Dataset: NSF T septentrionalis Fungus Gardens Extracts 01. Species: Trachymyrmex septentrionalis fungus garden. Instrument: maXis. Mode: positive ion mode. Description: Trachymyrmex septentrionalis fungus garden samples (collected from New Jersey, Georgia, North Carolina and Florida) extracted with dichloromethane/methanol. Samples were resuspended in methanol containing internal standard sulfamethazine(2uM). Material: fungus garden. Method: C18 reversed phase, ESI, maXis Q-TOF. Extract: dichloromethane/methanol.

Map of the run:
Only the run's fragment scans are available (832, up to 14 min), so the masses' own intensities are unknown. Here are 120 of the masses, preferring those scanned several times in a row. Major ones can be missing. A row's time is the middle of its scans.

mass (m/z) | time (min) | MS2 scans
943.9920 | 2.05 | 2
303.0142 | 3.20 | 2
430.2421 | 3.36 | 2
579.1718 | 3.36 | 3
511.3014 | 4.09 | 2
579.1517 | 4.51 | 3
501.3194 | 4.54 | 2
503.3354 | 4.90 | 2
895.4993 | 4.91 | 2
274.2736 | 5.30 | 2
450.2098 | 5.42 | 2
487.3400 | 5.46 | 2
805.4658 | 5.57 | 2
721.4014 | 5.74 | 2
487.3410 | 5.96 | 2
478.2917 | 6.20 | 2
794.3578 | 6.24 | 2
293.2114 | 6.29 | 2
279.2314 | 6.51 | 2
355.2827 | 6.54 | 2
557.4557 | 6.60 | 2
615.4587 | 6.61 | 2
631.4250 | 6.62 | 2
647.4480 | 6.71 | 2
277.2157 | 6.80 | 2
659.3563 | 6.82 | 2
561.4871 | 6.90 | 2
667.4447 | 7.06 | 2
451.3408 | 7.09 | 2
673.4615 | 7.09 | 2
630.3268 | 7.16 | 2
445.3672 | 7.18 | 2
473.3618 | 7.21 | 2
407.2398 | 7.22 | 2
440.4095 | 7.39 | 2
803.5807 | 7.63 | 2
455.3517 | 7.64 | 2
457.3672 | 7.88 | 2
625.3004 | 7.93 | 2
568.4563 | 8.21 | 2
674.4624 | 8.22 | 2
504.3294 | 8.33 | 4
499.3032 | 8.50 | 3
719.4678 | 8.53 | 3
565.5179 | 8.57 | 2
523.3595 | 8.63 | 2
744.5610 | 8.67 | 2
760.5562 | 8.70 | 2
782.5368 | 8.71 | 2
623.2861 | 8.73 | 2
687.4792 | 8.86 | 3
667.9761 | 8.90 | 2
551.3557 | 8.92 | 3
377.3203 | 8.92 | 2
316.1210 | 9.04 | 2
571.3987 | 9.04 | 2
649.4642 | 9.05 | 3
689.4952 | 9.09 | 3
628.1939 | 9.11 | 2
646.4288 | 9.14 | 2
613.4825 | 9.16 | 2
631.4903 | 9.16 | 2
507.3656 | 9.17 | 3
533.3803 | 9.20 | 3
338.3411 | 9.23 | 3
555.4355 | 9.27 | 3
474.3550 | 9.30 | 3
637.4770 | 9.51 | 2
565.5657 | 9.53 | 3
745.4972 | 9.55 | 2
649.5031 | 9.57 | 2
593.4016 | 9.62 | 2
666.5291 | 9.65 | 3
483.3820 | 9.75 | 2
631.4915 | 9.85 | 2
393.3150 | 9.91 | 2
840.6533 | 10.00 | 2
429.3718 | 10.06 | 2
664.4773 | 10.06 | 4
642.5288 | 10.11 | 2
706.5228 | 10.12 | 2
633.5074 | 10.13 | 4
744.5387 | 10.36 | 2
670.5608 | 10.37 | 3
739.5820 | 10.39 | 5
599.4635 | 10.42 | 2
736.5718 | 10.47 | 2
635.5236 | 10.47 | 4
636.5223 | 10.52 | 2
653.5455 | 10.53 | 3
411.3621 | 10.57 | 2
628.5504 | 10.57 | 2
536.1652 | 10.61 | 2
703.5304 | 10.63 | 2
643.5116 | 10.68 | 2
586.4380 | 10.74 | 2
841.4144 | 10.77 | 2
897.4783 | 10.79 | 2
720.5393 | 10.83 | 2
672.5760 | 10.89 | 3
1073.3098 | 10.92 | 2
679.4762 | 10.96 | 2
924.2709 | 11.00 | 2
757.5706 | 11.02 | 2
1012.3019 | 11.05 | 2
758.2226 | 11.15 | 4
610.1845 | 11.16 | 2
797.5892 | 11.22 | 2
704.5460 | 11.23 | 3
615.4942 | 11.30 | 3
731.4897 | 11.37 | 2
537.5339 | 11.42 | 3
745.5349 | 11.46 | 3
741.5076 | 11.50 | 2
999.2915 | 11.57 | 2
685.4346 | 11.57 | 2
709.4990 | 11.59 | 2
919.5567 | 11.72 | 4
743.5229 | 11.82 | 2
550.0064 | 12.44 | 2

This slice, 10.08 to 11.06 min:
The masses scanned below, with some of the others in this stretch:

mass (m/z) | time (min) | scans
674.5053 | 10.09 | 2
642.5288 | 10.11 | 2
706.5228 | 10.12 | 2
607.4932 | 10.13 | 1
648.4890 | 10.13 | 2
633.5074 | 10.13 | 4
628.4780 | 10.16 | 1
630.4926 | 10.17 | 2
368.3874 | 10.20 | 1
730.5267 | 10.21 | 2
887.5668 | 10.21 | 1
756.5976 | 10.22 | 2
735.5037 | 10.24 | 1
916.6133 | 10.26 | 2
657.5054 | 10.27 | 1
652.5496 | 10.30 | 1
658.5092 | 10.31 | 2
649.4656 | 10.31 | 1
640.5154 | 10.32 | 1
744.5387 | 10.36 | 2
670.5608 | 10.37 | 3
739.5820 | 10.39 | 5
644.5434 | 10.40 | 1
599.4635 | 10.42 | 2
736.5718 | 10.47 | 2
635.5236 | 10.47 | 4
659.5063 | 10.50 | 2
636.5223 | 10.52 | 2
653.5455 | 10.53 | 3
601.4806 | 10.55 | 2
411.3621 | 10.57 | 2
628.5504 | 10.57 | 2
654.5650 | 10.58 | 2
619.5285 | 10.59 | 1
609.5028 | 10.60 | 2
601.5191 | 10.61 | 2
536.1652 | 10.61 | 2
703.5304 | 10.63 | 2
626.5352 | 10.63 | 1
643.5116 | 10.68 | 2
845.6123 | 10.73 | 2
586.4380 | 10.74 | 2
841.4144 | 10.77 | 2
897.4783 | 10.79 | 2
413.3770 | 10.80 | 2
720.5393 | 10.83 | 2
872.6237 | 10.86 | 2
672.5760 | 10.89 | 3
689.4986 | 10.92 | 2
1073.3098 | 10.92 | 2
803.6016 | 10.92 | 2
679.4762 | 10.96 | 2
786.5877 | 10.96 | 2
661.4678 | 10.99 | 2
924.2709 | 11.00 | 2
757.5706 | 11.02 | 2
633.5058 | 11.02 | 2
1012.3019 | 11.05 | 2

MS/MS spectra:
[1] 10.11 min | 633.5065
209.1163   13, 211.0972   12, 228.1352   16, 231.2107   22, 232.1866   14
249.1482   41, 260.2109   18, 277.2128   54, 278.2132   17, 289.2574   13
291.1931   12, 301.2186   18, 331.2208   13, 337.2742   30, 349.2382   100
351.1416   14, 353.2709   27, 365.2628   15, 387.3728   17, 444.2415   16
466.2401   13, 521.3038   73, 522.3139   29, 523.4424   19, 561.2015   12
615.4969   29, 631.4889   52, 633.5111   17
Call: Best ion formula, uncertain: C39H69O6+. This scan alone may not settle the call.

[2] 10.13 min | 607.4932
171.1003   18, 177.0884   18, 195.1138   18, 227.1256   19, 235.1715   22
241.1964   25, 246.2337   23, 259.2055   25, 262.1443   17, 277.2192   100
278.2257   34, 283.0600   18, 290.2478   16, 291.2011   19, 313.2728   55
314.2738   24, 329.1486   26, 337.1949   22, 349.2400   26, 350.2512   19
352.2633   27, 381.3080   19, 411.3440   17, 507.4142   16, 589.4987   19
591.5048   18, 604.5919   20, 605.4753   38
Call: Best ion formula, uncertain: C37H67O6+.

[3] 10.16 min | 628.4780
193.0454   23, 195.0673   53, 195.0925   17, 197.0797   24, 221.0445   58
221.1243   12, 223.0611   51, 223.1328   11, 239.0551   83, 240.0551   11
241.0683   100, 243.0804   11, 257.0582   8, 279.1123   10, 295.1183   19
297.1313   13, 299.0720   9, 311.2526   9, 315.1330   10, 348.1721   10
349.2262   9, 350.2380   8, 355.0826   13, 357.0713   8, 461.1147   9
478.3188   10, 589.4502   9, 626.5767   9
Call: Best ion formula, uncertain: C35H66NO8+. This scan alone may not settle the call.

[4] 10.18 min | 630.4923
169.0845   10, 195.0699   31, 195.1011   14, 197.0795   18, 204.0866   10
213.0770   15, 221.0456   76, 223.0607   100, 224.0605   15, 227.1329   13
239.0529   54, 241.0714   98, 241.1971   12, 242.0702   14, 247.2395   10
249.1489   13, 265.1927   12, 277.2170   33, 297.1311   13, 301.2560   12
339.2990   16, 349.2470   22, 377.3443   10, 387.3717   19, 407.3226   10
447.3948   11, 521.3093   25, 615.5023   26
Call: Best ion formula, uncertain: C35H68NO8+. This scan alone may not settle the call.

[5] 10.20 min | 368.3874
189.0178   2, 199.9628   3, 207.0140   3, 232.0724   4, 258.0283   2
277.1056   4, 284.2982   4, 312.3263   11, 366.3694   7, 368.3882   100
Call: Composition C24H50NO+; not identified further. This scan alone may not settle the call.

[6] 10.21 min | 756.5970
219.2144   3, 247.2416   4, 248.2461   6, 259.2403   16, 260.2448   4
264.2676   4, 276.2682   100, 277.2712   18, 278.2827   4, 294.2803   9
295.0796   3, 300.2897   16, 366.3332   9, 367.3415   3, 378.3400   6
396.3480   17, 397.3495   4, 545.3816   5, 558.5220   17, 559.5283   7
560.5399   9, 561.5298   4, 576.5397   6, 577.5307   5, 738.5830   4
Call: Likely formula C43H81NO9 ([M+H]+, ion C43H82NO9+).
Peak formulas, by exact mass: 276.2682 C19H34N+; 294.2803 C19H36NO+; 300.2897 C18H38NO2+; 396.3480 C24H46NO3+; 558.5220 C37H68NO2+; 560.5399 C37H70NO2+

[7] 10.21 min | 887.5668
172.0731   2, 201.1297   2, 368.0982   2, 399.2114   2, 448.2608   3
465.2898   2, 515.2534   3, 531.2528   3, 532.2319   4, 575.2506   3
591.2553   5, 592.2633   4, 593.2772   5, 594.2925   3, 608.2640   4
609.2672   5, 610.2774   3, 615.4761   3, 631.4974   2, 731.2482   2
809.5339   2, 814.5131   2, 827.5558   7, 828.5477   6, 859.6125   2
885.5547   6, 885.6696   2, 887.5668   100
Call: Best ion formula, uncertain: C55H75N4O6+.
Peak formulas, by exact mass: 368.0982 C19H16N2O6+•; 399.2114 C31H27+; 465.2898 C32H37N2O+; 515.2534 C31H35N2O5+; 531.2528 C36H35O4+; 532.2319 C29H32N4O6+•; 593.2772 C35H37N4O5+; 608.2640 C35H36N4O6+•; 609.2672 C35H37N4O6+; 610.2774 C35H38N4O6+•; 615.4761 C42H63O3+; 631.4974 C45H63N2+; 809.5339 C53H69N4O3+; 814.5131 C52H68N3O5+; 827.5558 C54H73N3O4+•; 887.5668 precursor
Structure candidates for C55H74N4O6 [M+H]+, most likely first: Bacteriochlorophyll B, CC=C1c2cc3[nH]c4c(c3C)C(=O)C(C(=O)OC)c4c3nc(cc4[nH]c(cc(n2)C1C)c(C(C)=O)c4C)C(C)C3CCC(=O)OCC=C(C)CCCC(C)CCCC(C)CCCC(C)C (0.13); C=Cc1c2[nH]c(c1C)C=C1NC(=C3c4[nH]c(c(C)c4C(=O)C3C(=O)OC)C=c3[nH]c(c(C=O)c3CC)=C2)C(CCC(=O)OCC=C(C)CCCC(C)CCCC(C)CCCC(C)C)C1C (0.04); none of these (0.83)

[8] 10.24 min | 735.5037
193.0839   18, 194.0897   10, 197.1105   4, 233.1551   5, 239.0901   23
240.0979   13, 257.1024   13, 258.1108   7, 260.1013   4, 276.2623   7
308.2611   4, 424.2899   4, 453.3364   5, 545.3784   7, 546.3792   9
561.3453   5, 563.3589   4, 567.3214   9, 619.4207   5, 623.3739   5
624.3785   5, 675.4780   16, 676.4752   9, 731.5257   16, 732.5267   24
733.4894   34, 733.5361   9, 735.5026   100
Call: Best ion formula, uncertain: C40H72NaO10+. This scan alone may not settle the call.

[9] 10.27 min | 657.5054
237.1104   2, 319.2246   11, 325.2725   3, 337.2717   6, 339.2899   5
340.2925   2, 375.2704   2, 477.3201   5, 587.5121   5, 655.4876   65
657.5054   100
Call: Best ion formula, uncertain: C39H70NaO6+.

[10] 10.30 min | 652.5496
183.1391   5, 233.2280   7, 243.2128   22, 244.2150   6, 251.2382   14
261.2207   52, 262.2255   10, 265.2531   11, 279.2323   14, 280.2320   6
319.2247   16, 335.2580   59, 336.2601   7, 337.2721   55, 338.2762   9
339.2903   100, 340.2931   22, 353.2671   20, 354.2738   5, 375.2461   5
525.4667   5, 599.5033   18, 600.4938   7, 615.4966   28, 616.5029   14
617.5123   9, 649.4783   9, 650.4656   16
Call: Best ion formula, uncertain: C39H74NO6+.
Peak formulas, by exact mass: 261.2207 C18H29O+; 265.2531 C18H33O+; 279.2323 C18H31O2+; 335.2580 C21H35O3+; 337.2721 C21H37O3+; 339.2903 C21H39O3+; 353.2671 C21H37O4+; 525.4667 C36H61O2+; 599.5033 C39H67O4+; 617.5123 C39H69O5+

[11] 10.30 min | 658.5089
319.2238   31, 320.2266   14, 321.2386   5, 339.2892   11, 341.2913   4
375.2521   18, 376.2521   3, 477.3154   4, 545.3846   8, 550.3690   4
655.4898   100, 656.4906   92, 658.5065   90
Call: Best ion formula, uncertain: C39H70NaO6+. What was isolated is the M+1 isotope of that ion.

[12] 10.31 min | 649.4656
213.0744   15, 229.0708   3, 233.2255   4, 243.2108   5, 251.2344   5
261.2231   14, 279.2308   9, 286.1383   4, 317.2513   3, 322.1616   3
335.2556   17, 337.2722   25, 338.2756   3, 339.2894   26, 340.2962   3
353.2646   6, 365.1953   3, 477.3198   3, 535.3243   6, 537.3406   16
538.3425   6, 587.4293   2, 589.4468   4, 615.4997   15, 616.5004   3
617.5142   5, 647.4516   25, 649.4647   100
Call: Best ion formula, uncertain: C36H66NaO8+. Another ion of the same compound would help confirm this.
Peak formulas, by exact mass: 229.0708 C10H13O6+; 233.2255 C17H29+; 243.2108 C18H27+; 251.2344 C15H32NaO+; 279.2308 C18H31O2+; 335.2556 C19H36NaO3+; 339.2894 C21H39O3+; 353.2646 C19H38NaO4+; 477.3198 C26H46NaO6+; 535.3243 C28H48NaO8+; 537.3406 C28H50NaO8+; 589.4468 C36H61O6+; 649.4647 precursor

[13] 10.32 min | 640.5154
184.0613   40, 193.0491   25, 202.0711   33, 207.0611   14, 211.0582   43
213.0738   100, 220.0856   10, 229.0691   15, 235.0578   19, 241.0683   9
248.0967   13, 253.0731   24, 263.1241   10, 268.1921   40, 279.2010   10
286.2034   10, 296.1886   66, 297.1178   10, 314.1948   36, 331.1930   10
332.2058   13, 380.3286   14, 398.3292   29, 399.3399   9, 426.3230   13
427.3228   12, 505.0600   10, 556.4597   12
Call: Best ion formula, uncertain: C37H70NO7+. This scan alone may not settle the call.

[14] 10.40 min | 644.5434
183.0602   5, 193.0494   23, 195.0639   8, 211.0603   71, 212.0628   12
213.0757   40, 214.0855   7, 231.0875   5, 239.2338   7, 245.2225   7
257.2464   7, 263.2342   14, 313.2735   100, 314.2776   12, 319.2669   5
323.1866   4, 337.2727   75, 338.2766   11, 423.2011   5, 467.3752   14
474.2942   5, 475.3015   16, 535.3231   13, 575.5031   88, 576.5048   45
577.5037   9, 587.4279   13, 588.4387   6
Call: Best ion formula, uncertain: C37H74NO7+.
Peak formulas, by exact mass: 193.0494 C10H9O4+; 211.0603 C10H11O5+; 213.0757 C10H13O5+; 257.2464 C16H33O2+; 313.2735 C19H37O3+; 323.1866 C18H27O5+; 337.2727 C21H37O3+; 577.5037 C33H69O7+

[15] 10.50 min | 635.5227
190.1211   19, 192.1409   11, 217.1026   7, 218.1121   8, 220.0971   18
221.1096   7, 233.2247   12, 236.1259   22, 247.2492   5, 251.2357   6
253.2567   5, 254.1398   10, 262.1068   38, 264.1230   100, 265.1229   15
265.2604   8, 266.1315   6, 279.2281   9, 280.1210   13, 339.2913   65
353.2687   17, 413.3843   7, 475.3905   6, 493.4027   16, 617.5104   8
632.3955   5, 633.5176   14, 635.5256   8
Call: Best ion formula, uncertain: C39H71O6+. This scan alone may not settle the call. Some main peaks are unassigned, so the spectrum may be mixed.

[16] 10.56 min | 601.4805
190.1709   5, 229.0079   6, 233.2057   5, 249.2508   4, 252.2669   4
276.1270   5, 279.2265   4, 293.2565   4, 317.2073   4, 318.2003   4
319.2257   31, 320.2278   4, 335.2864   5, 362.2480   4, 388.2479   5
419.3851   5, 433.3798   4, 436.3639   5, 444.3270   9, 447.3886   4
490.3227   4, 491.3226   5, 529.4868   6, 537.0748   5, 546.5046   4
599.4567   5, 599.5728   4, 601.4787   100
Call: Best ion formula, uncertain: C36H66NaO5+. Another ion of the same compound would help confirm this.

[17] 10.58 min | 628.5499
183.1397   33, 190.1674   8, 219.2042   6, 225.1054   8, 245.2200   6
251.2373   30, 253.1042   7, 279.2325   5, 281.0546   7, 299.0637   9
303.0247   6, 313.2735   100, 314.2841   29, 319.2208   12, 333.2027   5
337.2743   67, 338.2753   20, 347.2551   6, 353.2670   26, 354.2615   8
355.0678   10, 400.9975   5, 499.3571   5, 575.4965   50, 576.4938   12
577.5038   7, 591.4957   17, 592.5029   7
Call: Best ion formula, uncertain: C37H74NO6+.
Peak formulas, by exact mass: 251.2373 C17H31O+; 279.2325 C18H31O2+; 313.2735 C19H37O3+; 314.2841 C22H36N+; 337.2743 C21H37O3+

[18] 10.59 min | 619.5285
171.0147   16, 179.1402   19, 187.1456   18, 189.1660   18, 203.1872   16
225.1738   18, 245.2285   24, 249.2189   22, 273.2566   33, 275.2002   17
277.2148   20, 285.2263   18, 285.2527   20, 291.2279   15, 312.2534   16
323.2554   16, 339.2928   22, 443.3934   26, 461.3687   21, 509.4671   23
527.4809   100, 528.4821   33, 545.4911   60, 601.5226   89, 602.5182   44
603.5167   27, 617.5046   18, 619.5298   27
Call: Best ion formula, uncertain: C39H71O5+.

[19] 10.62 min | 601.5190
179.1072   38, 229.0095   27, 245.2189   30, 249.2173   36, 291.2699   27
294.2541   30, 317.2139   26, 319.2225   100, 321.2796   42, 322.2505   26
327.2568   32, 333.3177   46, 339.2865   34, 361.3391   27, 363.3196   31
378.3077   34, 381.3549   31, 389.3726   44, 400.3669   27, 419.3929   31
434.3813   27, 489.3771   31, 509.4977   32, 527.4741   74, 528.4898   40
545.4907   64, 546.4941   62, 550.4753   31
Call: Best ion formula, uncertain: C39H69O4+.

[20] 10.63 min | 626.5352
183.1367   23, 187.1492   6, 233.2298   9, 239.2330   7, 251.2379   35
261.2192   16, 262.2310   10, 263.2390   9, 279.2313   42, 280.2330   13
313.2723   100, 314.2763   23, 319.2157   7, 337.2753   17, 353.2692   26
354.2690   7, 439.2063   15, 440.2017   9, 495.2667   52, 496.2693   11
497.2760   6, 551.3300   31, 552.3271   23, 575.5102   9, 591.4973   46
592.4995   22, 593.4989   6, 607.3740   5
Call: Likely formula C37H68O6 ([M+NH4]+, ion C37H72NO6+).
Peak formulas, by exact mass: 251.2379 C17H31O+; 279.2313 C18H31O2+; 313.2723 C19H37O3+; 337.2753 C24H35N+•; 353.2692 C21H37O4+; 591.4973 C37H67O5+

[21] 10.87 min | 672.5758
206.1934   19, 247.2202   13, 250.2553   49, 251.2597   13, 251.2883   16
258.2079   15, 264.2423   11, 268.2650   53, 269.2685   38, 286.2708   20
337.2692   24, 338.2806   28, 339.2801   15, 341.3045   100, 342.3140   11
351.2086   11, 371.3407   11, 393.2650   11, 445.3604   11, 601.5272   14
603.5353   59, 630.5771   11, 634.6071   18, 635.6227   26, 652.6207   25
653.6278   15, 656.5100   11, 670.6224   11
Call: Best ion formula, uncertain: C39H78NO7+.

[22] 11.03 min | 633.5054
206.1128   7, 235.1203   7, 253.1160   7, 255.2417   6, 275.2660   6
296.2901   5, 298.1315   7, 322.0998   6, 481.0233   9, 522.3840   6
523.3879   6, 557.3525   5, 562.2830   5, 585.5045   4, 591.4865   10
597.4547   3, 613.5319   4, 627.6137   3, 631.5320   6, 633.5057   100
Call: Best ion formula, uncertain: C37H70NaO6+. Another ion of the same compound would help confirm this.

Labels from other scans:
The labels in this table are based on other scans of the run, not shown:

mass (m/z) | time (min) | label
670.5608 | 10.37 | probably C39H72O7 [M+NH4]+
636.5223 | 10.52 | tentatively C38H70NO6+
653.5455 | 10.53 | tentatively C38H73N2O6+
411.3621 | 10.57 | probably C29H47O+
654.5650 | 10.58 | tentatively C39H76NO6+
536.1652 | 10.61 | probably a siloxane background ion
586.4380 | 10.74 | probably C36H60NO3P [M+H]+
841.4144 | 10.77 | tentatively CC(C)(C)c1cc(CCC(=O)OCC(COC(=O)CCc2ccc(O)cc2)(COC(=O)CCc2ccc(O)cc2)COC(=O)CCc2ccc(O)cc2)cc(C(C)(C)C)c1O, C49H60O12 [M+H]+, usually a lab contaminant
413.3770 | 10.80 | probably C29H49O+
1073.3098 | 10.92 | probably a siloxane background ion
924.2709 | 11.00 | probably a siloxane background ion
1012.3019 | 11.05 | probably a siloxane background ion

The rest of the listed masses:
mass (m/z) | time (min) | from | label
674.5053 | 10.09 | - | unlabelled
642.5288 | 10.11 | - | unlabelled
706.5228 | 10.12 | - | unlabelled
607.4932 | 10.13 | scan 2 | tentatively C37H67O6+
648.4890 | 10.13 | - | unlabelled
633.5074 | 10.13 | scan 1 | tentatively C39H69O6+
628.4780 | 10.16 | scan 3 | tentatively C35H66NO8+
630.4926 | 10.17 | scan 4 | tentatively C35H68NO8+
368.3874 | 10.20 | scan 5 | probably C24H50NO+
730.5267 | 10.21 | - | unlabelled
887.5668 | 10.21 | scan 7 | tentatively C55H75N4O6+
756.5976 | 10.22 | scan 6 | probably C43H81NO9 [M+H]+
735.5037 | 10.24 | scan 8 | tentatively C40H72NaO10+
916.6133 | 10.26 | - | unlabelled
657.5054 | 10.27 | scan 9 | tentatively C39H70NaO6+
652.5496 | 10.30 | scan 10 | tentatively C39H74NO6+
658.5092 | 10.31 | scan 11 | perhaps an isotope peak of C39H70NaO6+
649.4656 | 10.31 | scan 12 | tentatively C36H66NaO8+
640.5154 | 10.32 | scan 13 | tentatively C37H70NO7+
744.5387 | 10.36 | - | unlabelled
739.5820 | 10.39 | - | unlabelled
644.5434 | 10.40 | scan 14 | tentatively C37H74NO7+
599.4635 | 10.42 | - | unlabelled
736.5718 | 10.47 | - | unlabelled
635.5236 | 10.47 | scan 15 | tentatively C39H71O6+ (the spectrum may be mixed)
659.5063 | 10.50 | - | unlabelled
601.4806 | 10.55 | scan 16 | tentatively C36H66NaO5+
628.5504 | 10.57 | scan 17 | tentatively C37H74NO6+
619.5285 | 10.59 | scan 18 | tentatively C39H71O5+
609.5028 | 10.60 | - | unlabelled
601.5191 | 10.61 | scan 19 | tentatively C39H69O4+
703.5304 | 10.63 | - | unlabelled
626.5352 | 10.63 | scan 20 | probably C37H68O6 [M+NH4]+
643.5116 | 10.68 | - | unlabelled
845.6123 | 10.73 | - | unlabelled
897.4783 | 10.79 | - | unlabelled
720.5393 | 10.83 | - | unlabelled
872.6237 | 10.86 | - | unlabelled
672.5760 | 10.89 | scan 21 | tentatively C39H78NO7+
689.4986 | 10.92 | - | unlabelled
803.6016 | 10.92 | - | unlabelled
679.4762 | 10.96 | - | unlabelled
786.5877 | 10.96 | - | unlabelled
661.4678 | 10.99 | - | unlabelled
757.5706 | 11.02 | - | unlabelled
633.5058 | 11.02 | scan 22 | tentatively C37H70NaO6+